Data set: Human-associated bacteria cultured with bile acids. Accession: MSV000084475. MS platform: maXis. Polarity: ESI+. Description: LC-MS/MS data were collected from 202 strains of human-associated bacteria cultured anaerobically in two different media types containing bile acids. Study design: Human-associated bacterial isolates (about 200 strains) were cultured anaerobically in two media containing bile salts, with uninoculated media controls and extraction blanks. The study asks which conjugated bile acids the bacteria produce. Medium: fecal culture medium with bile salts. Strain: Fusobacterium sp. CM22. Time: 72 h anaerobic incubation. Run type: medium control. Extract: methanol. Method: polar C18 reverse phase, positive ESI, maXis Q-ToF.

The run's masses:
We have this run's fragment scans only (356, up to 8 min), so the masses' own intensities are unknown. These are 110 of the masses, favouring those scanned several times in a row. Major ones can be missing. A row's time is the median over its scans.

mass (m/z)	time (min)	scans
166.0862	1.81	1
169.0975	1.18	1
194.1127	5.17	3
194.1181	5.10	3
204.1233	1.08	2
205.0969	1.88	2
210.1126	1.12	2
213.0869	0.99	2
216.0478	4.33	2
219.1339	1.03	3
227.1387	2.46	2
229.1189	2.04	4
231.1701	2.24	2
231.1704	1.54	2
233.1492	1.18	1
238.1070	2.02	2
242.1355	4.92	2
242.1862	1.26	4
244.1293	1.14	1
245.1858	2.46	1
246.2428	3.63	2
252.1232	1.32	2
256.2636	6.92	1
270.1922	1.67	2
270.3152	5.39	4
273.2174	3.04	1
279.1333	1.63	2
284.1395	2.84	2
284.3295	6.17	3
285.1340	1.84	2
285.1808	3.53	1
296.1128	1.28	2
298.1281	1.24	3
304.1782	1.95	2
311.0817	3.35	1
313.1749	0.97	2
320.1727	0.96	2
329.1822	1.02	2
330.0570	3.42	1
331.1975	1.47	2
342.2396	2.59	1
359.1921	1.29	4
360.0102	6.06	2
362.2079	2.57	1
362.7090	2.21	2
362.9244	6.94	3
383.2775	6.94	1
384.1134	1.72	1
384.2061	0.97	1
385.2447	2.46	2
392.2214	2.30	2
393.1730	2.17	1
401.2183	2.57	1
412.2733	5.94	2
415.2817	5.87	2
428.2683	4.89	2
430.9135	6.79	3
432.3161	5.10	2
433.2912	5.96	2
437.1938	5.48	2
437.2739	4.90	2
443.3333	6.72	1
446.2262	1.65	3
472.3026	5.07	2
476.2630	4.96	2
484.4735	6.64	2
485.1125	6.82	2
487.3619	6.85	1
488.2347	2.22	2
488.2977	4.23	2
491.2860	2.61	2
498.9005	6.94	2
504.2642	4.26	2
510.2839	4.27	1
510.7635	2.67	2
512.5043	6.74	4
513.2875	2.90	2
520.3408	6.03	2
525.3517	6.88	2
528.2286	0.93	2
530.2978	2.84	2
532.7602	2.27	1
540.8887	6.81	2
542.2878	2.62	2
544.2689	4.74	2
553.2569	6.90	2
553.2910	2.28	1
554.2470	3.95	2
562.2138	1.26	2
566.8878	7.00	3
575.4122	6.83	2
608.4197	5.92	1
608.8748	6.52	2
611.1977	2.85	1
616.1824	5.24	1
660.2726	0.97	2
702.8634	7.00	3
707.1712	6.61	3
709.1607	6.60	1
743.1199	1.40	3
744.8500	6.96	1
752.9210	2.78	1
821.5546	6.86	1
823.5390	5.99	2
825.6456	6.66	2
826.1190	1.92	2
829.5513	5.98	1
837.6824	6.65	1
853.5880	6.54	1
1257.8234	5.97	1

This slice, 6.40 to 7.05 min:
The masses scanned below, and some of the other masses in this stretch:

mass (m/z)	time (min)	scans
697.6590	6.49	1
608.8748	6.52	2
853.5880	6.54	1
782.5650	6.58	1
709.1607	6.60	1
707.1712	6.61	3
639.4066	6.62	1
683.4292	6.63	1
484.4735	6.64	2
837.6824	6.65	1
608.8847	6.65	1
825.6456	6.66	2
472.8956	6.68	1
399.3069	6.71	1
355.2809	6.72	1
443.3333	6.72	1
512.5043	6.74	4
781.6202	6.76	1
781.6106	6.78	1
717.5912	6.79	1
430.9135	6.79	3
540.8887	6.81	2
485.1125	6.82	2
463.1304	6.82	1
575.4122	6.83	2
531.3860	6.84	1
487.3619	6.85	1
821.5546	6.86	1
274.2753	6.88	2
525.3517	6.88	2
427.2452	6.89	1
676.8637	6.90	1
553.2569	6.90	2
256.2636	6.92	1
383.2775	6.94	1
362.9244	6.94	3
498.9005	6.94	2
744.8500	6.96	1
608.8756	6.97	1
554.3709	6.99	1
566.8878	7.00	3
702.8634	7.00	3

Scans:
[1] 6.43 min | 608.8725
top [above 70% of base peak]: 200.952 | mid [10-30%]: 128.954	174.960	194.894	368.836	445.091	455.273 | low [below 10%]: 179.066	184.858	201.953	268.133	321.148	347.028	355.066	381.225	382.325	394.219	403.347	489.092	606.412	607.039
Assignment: Likely inorganic or metal-containing ion. A better scan would help confirm this.

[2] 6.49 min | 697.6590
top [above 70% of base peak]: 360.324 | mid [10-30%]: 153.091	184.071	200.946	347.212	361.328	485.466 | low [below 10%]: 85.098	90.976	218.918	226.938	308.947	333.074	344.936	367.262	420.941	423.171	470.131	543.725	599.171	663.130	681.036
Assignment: Composition C44H86N2NaO2+; not identified further. A better scan would help confirm this.
Peak assignments: 153.091 C9H13O2+

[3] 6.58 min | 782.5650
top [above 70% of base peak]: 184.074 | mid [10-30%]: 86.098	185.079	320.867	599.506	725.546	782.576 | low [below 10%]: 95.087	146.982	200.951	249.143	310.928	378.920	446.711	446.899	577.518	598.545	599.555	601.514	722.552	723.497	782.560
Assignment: Tentative composition C42H82NNaO8P+. Likely class: Glycerophospholipids.
Peak assignments: 782.576 C42H82NNaO8P+ precursor | 782.560 C42H82NNaO8P+ precursor | 723.497 C39H73NaO8P+ loss of C3H9N | 599.555 C37H76O3P+ loss of C5H6NNaO5 | 599.506 C39H67O4+ | 146.982 C2H5NaO4P+

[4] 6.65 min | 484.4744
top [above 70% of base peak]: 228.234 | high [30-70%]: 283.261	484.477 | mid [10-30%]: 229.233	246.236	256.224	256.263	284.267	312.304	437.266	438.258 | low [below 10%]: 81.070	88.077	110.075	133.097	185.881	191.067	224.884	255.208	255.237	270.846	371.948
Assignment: Tentative composition C30H62NO3+. A better scan would help confirm this.

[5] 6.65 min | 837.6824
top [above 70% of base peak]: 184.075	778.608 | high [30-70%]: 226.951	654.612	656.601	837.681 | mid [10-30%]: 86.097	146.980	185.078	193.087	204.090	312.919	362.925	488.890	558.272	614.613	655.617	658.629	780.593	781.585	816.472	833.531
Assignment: Tentative composition C47H95N2NaO6P+. Likely class: Sphingolipids.
Peak assignments: 837.681 C47H95N2NaO6P+ precursor | 778.608 C44H86NNaO6P+ loss of C3H9N | 184.075 C12H10NO+ | 86.097 C5H12N+

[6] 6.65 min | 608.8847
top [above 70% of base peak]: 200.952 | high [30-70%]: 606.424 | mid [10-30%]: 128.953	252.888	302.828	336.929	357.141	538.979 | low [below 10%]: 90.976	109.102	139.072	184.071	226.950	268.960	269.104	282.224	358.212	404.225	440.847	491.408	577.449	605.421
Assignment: Likely inorganic or metal-containing ion. A better scan would help confirm this.

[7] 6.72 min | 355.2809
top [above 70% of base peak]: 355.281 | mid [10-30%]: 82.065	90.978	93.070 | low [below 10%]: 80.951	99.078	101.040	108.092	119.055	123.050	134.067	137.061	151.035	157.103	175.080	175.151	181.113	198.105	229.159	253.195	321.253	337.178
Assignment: Low-mass fragments fit 93.070 C7H9+, 82.065 C5H8N+. No formula scored well. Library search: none.

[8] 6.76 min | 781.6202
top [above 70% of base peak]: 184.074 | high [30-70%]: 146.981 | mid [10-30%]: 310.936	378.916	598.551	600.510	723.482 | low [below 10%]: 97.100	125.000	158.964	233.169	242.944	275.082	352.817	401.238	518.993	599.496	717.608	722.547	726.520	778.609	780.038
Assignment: Ion C45H86N2O6P+, likely [M+H]+ of C45H85N2O6P; structure open.
Peak assignments: 722.547 C42H77NO6P+ loss of C3H9N | 717.608 C44H82N2O3P+ loss of CH2O2 + H2O | 600.510 C35H71NO4P+ loss of C10H15NO2 | 184.074 C5H15NO4P+ | 125.000 C2H6O4P+ | 97.100 C7H13+

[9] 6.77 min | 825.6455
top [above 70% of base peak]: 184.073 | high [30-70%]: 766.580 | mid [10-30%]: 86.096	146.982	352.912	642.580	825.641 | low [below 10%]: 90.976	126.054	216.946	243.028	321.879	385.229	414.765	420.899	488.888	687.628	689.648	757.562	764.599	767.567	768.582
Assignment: Tentative composition C47H90N2O7P+.
Peak assignments: 825.641 C47H90N2O7P+ precursor | 767.567 C43H80N2O7P+ loss of C4H10 | 764.599 C45H83NO6P+ loss of C2H7NO | 642.580 C42H76NO3+ loss of C5H14NO4P | 184.073 C5H15NO4P+ | 86.096 C5H12N+

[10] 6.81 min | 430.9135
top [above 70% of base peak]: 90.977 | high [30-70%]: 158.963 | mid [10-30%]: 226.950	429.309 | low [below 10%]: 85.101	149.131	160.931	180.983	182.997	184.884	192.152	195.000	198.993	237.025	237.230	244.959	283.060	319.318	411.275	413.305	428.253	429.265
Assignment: Likely salt cluster ion.

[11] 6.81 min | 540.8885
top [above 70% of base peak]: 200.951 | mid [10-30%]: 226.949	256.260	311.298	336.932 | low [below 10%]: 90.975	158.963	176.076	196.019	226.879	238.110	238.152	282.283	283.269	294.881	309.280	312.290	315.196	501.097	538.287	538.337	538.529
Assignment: Likely inorganic or metal-containing ion. A better scan would help confirm this.

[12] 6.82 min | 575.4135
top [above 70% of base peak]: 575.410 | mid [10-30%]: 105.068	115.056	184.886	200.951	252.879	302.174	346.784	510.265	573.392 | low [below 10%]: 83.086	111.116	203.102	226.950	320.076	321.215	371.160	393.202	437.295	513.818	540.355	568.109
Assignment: Low-mass fragments fit 111.116 C8H15+, 83.086 C6H11+. No formula scored well. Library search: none.

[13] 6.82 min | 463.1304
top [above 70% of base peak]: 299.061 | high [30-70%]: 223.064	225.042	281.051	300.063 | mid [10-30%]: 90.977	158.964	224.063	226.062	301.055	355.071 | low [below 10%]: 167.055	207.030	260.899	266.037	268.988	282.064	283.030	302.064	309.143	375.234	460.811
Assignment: No formula scored well. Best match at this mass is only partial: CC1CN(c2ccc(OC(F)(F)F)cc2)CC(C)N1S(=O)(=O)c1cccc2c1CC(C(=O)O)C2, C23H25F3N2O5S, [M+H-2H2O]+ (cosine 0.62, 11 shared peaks).

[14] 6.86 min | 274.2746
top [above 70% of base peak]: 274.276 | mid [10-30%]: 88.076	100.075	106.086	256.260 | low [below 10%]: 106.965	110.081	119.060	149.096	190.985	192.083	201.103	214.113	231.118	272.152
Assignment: Tentative composition C16H36NO2+.

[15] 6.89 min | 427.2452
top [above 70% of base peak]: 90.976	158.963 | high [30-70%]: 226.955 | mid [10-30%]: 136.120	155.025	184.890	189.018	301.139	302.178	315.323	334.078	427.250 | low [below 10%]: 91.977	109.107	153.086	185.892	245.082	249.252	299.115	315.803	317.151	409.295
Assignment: Tentative composition C24H36NaO5+. A better scan would help confirm this. Much of the strong signal is not assigned to this ion.

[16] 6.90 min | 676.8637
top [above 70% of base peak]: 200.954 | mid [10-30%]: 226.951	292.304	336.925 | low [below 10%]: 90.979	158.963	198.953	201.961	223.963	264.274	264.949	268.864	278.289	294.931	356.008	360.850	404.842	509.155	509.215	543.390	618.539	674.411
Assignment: Likely inorganic or metal-containing ion. A better scan would help confirm this.

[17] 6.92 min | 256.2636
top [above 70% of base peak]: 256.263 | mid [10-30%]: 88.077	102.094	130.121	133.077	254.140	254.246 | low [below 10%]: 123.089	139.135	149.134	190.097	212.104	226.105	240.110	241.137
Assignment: Composition C16H34NO+; not identified further. A better scan would help confirm this.

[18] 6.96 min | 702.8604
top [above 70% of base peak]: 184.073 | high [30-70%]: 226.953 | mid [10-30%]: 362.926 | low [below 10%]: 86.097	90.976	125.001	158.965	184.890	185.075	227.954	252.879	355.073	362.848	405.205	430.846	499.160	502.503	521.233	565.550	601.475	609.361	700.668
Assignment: Likely salt cluster ion. A better scan would help confirm this.

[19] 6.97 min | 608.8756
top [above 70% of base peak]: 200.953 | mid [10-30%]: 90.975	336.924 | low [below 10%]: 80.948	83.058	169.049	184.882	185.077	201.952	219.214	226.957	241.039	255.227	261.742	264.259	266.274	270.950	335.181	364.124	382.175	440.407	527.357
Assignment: Likely inorganic or metal-containing ion.

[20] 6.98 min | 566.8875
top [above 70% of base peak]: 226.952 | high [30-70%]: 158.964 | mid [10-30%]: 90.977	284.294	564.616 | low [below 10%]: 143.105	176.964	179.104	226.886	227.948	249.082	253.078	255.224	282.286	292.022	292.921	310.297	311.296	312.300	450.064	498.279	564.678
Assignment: Likely salt cluster ion.

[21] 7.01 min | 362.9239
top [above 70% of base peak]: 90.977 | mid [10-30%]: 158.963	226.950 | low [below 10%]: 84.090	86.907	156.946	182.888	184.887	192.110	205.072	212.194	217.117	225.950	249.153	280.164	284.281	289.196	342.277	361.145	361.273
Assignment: Likely salt cluster ion.

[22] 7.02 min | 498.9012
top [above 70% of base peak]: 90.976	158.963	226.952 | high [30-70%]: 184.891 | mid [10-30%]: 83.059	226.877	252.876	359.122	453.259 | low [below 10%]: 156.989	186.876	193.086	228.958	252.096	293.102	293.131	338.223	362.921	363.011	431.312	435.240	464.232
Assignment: Likely salt cluster ion.

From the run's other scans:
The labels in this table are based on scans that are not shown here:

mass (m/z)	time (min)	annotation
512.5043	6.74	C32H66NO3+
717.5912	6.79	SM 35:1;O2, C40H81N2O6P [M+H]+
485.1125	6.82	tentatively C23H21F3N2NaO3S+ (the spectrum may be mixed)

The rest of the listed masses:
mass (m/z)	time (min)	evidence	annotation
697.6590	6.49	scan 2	probably C44H86N2NaO2+
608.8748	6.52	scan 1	probably an inorganic or metal-containing ion
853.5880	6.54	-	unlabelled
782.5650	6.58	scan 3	tentatively C42H82NNaO8P+
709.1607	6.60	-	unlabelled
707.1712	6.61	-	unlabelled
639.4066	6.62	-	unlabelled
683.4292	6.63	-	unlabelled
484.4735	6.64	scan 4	tentatively C30H62NO3+
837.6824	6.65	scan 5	tentatively C47H95N2NaO6P+
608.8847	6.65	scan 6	probably an inorganic or metal-containing ion
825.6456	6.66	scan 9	tentatively C47H90N2O7P+
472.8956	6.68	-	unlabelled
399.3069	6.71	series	likely an ethoxylated polymer, one of a series with steps of C2H4O
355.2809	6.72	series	likely an ethoxylated polymer, one of a series with steps of C2H4O
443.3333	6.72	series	likely an ethoxylated polymer, one of a series with steps of C2H4O
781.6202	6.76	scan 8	probably C45H85N2O6P [M+H]+
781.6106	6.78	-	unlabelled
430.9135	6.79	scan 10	probably a salt cluster ion
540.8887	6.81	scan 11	probably an inorganic or metal-containing ion
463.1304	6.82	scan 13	unlabelled
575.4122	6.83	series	likely an ethoxylated polymer, one of a series with steps of C2H4O
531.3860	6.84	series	likely an ethoxylated polymer, one of a series with steps of C2H4O
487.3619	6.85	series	likely an ethoxylated polymer, one of a series with steps of C2H4O
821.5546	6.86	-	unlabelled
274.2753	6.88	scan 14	tentatively C16H36NO2+
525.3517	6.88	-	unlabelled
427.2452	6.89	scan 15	tentatively C24H36NaO5+ (the spectrum may be mixed)
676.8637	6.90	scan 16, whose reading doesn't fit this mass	unlabelled
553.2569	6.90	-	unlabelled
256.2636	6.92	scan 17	probably C16H34NO+
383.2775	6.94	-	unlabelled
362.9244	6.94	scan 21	probably a salt cluster ion
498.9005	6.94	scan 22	probably a salt cluster ion
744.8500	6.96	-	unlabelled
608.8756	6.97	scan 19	probably an inorganic or metal-containing ion
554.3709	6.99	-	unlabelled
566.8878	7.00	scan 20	probably a salt cluster ion
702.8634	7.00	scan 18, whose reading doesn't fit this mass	unlabelled